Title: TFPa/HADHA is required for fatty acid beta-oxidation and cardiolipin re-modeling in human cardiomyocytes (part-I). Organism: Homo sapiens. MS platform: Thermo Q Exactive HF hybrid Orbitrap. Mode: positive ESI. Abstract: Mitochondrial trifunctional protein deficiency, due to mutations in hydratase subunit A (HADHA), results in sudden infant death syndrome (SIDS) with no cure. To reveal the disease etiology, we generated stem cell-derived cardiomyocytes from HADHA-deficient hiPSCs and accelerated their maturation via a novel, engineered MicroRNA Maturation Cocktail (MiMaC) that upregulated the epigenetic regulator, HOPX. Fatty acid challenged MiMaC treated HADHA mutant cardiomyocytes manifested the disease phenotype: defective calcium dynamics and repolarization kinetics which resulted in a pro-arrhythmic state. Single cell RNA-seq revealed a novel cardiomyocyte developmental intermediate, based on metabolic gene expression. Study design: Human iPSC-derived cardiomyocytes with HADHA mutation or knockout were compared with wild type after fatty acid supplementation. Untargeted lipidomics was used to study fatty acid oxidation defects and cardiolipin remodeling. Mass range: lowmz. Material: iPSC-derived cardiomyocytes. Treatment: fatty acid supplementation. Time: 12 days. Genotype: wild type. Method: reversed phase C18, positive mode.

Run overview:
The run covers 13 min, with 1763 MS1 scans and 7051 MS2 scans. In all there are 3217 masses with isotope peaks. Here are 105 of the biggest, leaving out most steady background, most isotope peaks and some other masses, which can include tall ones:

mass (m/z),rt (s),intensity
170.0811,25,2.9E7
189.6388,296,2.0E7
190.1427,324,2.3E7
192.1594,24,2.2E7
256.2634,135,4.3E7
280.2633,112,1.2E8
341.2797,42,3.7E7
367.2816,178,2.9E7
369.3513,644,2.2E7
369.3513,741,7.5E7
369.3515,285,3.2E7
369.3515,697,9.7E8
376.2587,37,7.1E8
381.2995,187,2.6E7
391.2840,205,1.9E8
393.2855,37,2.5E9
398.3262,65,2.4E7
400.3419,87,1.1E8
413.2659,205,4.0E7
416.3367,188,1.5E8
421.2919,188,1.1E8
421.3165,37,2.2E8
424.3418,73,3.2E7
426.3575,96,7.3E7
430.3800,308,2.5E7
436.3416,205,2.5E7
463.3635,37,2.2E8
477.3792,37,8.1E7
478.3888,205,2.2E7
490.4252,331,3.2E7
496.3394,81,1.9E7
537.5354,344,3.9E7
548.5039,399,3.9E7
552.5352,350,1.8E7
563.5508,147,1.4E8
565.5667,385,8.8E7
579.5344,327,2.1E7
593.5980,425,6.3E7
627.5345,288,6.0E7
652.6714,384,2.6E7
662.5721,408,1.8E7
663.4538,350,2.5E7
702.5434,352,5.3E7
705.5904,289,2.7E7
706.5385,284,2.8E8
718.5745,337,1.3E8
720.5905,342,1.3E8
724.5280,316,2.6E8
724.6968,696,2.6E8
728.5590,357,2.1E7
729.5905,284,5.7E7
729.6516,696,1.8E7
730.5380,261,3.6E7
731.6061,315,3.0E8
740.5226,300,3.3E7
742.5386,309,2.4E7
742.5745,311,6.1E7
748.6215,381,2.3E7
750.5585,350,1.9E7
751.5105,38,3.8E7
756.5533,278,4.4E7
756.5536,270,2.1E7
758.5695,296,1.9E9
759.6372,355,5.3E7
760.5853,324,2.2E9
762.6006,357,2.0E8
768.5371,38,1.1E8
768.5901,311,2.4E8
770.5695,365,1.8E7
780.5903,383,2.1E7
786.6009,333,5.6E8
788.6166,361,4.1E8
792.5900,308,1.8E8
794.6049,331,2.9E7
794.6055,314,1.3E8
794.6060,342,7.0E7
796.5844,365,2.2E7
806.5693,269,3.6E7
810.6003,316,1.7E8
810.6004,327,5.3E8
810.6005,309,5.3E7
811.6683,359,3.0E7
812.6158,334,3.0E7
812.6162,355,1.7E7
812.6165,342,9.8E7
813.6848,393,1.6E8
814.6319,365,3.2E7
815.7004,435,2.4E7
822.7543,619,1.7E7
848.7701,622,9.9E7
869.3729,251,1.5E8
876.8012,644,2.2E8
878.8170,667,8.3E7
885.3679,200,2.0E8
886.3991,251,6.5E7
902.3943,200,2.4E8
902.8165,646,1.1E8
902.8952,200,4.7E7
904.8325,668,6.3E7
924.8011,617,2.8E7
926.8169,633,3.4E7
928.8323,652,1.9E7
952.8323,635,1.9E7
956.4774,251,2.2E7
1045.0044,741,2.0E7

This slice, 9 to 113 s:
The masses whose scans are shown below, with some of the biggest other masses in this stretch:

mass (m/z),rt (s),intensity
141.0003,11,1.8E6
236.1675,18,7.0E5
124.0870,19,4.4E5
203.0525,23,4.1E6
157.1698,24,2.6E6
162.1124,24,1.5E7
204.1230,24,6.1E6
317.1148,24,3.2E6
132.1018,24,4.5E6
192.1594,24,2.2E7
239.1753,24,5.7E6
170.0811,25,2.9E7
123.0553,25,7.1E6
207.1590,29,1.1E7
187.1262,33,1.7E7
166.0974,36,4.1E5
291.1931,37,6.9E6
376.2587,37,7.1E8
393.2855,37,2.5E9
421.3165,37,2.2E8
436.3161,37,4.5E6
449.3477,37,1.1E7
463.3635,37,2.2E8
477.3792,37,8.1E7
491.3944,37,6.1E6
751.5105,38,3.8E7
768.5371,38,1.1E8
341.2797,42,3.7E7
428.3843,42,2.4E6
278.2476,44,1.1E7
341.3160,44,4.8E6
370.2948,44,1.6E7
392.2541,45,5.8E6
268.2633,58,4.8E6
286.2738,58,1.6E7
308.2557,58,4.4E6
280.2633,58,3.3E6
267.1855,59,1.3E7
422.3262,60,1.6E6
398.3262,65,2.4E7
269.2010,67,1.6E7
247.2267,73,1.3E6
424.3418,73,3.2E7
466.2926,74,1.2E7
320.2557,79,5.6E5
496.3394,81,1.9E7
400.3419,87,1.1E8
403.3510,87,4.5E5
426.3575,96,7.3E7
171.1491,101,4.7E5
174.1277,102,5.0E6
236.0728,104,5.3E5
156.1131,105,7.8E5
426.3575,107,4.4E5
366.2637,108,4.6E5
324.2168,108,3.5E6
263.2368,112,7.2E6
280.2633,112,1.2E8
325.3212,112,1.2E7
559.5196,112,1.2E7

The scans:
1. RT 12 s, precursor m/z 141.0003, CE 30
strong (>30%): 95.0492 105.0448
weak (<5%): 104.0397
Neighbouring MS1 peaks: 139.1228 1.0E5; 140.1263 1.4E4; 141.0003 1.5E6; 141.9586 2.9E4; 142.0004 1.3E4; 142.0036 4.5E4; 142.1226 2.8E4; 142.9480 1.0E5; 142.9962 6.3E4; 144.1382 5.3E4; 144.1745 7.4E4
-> Composition C6H5O2S+; not identified further. A better scan would help confirm this. Some main peaks are unassigned, so the spectrum may be mixed.

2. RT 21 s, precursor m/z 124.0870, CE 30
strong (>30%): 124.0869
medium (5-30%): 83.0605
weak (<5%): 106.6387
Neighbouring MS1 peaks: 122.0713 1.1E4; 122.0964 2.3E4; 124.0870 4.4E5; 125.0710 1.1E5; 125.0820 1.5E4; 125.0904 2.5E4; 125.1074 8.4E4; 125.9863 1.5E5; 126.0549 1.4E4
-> Composition C6H10N3+; not identified further. A better scan would help confirm this.
Annotated peaks: 124.0869 C6H10N3+ precursor; 83.0605 C4H7N2+

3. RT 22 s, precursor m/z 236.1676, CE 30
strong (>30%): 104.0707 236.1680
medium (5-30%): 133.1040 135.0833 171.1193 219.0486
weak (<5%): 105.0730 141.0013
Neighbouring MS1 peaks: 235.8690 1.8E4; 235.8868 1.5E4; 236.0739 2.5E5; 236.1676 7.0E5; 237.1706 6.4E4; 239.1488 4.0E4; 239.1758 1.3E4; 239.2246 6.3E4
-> Fragments with one fitting formula: 104.0707 C4H10NO2+. Formula candidates: C11H26NO2S+ 0.40.

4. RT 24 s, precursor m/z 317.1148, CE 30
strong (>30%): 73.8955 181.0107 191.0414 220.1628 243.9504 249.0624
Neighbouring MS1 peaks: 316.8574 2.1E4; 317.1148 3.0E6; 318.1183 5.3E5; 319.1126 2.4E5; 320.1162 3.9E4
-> Composition C16H22KO4+; not identified further. Another ion of the same compound would help confirm this. Some main peaks are unassigned, so the spectrum may be mixed.

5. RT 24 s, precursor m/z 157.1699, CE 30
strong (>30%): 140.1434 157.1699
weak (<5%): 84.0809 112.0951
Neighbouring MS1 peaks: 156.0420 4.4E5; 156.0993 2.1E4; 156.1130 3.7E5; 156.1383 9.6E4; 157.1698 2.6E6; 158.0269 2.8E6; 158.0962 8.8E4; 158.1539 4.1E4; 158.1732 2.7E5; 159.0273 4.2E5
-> C9H21N2+; most likely C9H20N2 as [M+H]+. No structure assigned.
Annotated peaks: 157.1699 C9H21N2+ precursor; 140.1434 C9H18N+

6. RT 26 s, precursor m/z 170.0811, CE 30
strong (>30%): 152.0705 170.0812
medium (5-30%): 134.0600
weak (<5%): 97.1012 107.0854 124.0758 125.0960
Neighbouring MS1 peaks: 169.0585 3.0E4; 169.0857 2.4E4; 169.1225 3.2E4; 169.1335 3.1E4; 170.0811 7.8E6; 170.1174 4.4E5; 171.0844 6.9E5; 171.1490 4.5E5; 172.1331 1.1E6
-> [M+H]+ of C8H11NO3, probably pyridoxine, Cc1ncc(CO)c(CO)c1O. Class: Pyridines and derivatives.
Annotated peaks: 170.0812 C8H12NO3+ precursor; 152.0705 C8H10NO2+; 134.0600 C8H8NO+
Ranked candidates for C8H11NO3 [M+H]+: pyridoxine, Cc1ncc(CO)c(CO)c1O 0.79; not listed 0.21

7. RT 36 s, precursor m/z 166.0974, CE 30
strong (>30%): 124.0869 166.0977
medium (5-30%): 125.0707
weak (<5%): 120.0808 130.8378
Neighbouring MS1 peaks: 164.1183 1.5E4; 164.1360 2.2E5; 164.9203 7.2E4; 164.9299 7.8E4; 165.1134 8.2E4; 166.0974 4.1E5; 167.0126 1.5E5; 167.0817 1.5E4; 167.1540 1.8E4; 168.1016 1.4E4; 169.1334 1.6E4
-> C8H12N3O+; most likely C8H11N3O as [M+H]+. No structure assigned.
Annotated peaks: 166.0977 C8H12N3O+ precursor; 125.0707 C6H9N2O+; 124.0869 C6H10N3+

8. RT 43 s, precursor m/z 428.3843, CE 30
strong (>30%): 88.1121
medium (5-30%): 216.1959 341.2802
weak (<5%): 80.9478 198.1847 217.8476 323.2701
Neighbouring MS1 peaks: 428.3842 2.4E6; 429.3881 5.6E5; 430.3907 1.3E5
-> Formula candidates: C24H50N3O3+ 0.87. Top candidate: [M+H]+ of C24H49N3O3. If C24H50N3O3+: peaks explained: 341.2802 C19H37N2O3+, 216.1959 C12H26NO2+, 88.1121 C5H14N+.

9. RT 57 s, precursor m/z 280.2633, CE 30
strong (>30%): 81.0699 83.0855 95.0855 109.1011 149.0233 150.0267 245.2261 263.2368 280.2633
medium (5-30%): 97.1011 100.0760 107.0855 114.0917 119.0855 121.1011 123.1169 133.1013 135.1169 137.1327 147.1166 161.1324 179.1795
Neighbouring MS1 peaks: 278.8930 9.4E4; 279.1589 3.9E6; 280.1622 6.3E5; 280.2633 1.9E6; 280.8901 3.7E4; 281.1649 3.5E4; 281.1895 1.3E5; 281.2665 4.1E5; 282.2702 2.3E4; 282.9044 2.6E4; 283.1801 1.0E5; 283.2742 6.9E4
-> Composition C18H34NO+; not identified further. Class: Fatty Acyls.
Annotated peaks: 280.2633 C18H34NO+ precursor; 263.2368 C18H31O+; 245.2261 C18H29+; 179.1795 C13H23+; 147.1166 C11H15+; 137.1327 C10H17+; 135.1169 C10H15+; 133.1013 C10H13+; 123.1169 C9H15+; 121.1011 C9H13+; 119.0855 C9H11+; 114.0917 C6H12NO+; 109.1011 C8H13+; 107.0855 C8H11+; 100.0760 C5H10NO+; 97.1011 C7H13+; 95.0855 C7H11+; 83.0855 C6H11+; 81.0699 C6H9+

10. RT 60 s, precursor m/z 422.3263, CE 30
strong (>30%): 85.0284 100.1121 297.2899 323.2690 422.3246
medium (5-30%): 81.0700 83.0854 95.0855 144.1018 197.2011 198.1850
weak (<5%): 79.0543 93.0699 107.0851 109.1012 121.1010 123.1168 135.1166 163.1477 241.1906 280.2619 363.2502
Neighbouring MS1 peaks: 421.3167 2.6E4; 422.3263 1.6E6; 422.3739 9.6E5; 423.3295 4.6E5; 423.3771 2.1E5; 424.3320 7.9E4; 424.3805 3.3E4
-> Composition C25H44NO4+; not identified further. Class: Fatty Acyls.
Annotated peaks: 422.3246 C25H44NO4+ precursor; 198.1850 C12H24NO+; 144.1018 C7H14NO2+; 135.1166 C10H15+; 109.1012 C8H13+; 100.1121 C6H14N+; 95.0855 C7H11+; 93.0699 C7H9+; 85.0284 C4H5O2+; 83.0854 C6H11+; 81.0700 C6H9+

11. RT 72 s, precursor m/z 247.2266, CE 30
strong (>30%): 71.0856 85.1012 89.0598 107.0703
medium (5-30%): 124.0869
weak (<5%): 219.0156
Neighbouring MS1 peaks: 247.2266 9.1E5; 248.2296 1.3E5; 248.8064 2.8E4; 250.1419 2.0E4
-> [M+H]+ of C14H30O3; a weak lead is 2-(2-decoxyethoxy)ethanol, CCCCCCCCCCOCCOCCO or something close to it. Class: Organooxygen compounds.
Annotated peaks: 107.0703 C4H11O3+; 85.1012 C6H13+; 71.0856 C5H11+

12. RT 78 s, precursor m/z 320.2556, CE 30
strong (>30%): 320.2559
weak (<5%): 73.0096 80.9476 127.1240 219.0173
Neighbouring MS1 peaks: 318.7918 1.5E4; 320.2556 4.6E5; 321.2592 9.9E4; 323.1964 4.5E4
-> Composition C18H35NNaO2+; not identified further. Another ion of the same compound would help confirm this.

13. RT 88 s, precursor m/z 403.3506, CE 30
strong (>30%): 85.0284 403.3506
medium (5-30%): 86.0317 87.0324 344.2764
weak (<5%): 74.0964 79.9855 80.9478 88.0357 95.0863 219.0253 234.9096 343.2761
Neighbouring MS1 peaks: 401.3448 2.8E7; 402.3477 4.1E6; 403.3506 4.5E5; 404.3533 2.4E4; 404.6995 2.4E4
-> Mass differences fit C3H9N to 344.2764. Fragments with one fitting formula: 85.0284 C4H5O2+, 74.0964 C4H12N+.

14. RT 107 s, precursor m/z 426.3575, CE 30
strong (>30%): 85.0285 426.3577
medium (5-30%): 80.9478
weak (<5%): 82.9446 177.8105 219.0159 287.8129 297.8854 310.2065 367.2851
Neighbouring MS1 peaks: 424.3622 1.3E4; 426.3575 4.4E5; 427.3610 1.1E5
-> Tentative composition C25H48NO4+. Class: Fatty Acyls.
Annotated peaks: 426.3577 C25H48NO4+ precursor; 85.0285 C4H5O2+

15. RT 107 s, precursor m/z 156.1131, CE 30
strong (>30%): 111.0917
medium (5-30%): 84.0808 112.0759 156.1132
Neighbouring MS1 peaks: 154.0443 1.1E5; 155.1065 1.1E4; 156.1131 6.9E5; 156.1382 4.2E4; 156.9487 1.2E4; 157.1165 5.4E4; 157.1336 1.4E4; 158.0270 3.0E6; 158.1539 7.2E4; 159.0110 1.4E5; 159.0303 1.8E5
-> C7H14N3O+; most likely C7H13N3O as [M+H]+. No structure assigned. Class: Carboxylic acids and derivatives.
Annotated peaks: 156.1132 C7H14N3O+ precursor; 112.0759 C6H10NO+; 111.0917 C6H11N2+; 84.0808 C5H10N+

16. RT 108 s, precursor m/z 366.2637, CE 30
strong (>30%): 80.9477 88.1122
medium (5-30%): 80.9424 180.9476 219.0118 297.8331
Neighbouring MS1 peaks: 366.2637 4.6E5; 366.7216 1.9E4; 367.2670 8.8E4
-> Tentative composition C21H36NO4+.
Annotated peaks: 88.1122 C5H14N+

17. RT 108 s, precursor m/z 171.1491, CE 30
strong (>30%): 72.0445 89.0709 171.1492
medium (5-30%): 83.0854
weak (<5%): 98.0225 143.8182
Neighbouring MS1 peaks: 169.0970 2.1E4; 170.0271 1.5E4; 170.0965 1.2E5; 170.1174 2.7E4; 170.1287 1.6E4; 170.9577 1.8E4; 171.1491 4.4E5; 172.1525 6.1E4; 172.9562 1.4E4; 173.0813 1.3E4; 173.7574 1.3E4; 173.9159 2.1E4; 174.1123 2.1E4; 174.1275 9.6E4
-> C9H19N2O+; most likely C9H18N2O as [M+H]+. No structure assigned.
Annotated peaks: 171.1492 C9H19N2O+ precursor; 89.0709 C3H9N2O+; 83.0854 C6H11+; 72.0445 C3H6NO+
Ranked candidates for C9H18N2O [M+H]+: 3-Cyclohexyl-1,1-dimethylurea, CN(C)C(=O)NC1CCCCC1 0.23; not listed 0.77

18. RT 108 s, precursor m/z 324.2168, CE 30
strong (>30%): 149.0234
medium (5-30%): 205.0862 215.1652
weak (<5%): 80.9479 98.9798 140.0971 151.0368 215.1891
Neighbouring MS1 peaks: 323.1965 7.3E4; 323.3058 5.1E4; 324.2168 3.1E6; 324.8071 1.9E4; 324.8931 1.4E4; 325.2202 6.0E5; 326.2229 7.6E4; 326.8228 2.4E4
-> C18H30NO4+; most likely C18H26O4 as [M+NH4]+. No structure assigned. Class: Benzene and substituted derivatives.
Annotated peaks: 149.0234 C8H5O3+
Ranked candidates for C18H26O4 [M+NH4]+: 1-O-butyl 2-O-hexyl benzene-1,2-dicarboxylate, CCCCCCOC(=O)c1ccccc1C(=O)OCCCC 0.12; not listed 0.88

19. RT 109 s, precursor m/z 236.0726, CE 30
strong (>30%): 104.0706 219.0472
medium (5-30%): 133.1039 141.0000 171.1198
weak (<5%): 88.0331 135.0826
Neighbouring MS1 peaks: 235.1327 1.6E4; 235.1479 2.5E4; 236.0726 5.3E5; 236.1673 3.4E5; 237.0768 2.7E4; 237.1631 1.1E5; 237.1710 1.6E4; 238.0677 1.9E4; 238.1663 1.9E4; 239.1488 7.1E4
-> Mass differences fit NH3 to 219.0472. Fragments with one fitting formula: 104.0706 C4H10NO2+.

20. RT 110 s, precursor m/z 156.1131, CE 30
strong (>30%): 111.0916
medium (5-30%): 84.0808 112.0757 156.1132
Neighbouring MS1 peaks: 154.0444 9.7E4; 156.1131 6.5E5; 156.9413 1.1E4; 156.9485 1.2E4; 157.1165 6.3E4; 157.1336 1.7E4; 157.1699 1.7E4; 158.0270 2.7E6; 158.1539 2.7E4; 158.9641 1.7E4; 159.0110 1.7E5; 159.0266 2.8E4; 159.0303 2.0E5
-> C7H14N3O+; most likely C7H13N3O as [M+H]+. No structure assigned. Class: Carboxylic acids and derivatives.
Annotated peaks: 156.1132 C7H14N3O+ precursor; 112.0757 C6H10NO+; 111.0916 C6H11N2+; 84.0808 C5H10N+

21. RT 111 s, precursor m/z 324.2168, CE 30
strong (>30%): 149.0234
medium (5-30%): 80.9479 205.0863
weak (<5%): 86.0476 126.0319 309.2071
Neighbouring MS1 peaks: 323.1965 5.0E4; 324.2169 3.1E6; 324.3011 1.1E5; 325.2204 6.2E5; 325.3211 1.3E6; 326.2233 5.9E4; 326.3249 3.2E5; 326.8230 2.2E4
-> C18H30NO4+; most likely C18H26O4 as [M+NH4]+. No structure assigned. Class: Benzene and substituted derivatives.
Annotated peaks: 149.0234 C8H5O3+
Ranked candidates for C18H26O4 [M+NH4]+: 1-O-butyl 2-O-hexyl benzene-1,2-dicarboxylate, CCCCCCOC(=O)c1ccccc1C(=O)OCCCC 0.12; not listed 0.88

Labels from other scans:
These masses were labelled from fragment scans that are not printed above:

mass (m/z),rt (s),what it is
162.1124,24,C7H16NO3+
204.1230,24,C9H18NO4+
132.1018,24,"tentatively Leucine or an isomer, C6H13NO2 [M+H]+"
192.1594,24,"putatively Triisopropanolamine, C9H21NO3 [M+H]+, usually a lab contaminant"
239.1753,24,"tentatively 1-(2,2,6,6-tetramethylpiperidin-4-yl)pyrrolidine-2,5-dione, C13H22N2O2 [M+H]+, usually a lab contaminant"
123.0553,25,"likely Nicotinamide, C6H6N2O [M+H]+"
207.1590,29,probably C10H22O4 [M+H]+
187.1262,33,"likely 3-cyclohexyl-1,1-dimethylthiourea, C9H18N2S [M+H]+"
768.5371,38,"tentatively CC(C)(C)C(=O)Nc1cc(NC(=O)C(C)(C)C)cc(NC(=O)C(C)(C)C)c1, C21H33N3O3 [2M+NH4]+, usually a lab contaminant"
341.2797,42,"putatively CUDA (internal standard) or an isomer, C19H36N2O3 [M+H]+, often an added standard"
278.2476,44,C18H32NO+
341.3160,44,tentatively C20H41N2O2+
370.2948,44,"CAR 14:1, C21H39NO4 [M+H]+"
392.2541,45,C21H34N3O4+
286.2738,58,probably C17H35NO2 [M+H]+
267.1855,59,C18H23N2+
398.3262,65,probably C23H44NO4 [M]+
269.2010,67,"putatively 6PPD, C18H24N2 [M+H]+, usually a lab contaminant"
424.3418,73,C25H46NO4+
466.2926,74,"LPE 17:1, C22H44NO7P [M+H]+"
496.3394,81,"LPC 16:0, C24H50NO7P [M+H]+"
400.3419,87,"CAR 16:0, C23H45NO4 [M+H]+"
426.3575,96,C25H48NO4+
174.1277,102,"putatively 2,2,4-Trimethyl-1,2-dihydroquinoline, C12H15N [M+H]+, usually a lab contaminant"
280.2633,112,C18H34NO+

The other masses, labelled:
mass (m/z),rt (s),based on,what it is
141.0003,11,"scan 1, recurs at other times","probably C6H5O2S+ (the spectrum may be mixed) (perhaps background, or a peak's tail)"
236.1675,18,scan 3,no label
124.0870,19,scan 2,probably C6H10N3+
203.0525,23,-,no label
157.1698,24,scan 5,probably C9H20N2 [M+H]+
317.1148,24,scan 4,probably C16H22KO4+ (the spectrum may be mixed)
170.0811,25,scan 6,"likely pyridoxine, C8H11NO3 [M+H]+"
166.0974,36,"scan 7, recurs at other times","probably C8H11N3O [M+H]+ (perhaps background, or a peak's tail)"
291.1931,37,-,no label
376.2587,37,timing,"probably [M+H]+ of the molecule that gives 768.5371 (C21H33N3O3), usually a lab contaminant"
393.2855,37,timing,"probably [M+NH4]+ of the molecule that gives 768.5371 (C21H33N3O3), usually a lab contaminant"
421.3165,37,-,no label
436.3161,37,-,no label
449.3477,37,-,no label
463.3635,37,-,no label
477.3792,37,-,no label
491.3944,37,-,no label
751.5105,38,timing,"probably [2M+H]+ of the molecule that gives 768.5371 (C21H33N3O3), usually a lab contaminant"
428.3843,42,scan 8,no label
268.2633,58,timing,probably [M+H-H2O]+ of the molecule that gives 286.2738 (C17H35NO2)
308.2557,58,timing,probably [M+Na]+ of the molecule that gives 286.2738 (C17H35NO2)
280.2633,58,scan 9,C18H34NO+
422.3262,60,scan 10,C25H44NO4+
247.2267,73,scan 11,"tentatively 2-(2-decoxyethoxy)ethanol or an isomer, C14H30O3 [M+H]+, usually a lab contaminant"
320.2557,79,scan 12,probably C18H35NNaO2+
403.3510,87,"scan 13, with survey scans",probably an isotope peak of 400.3419
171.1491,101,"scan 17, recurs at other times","probably C9H18N2O [M+H]+ (perhaps background, or a peak's tail)"
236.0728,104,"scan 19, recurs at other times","no label (perhaps background, or a peak's tail)"
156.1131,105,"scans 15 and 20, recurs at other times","probably C7H13N3O [M+H]+ (perhaps background, or a peak's tail)"
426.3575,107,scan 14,tentatively C25H48NO4+
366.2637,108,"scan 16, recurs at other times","tentatively C21H36NO4+ (perhaps background, or a peak's tail)"
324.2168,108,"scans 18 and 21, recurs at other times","probably C18H26O4 [M+NH4]+ (perhaps background, or a peak's tail)"
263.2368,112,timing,probably [M+H-NH3]+ of the molecule that gives 280.2633 (C18H33NO)
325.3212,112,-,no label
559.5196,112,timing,probably [2M+H]+ of the molecule that gives 280.2633 (C18H33NO)

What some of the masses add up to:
- At 38 s, 4 masses probably come from one molecule, tentatively CC(C)(C)C(=O)Nc1cc(NC(=O)C(C)(C)C)cc(NC(=O)C(C)(C)C)c1 (C21H33N3O3), usually a lab contaminant: 768.5371 [2M+NH4]+, 376.2587 [M+H]+, 393.2855 [M+NH4]+ and 751.5105 [2M+H]+.
- At 58 s, 3 masses probably come from one molecule, C17H35NO2: 286.2738 [M+H]+, 308.2557 [M+Na]+ and 268.2633 [M+H-H2O]+.
- At 112 s, 3 masses probably come from one molecule, C18H33NO: 280.2633 [M+H]+, 559.5196 [2M+H]+ and 263.2368 [M+H-NH3]+.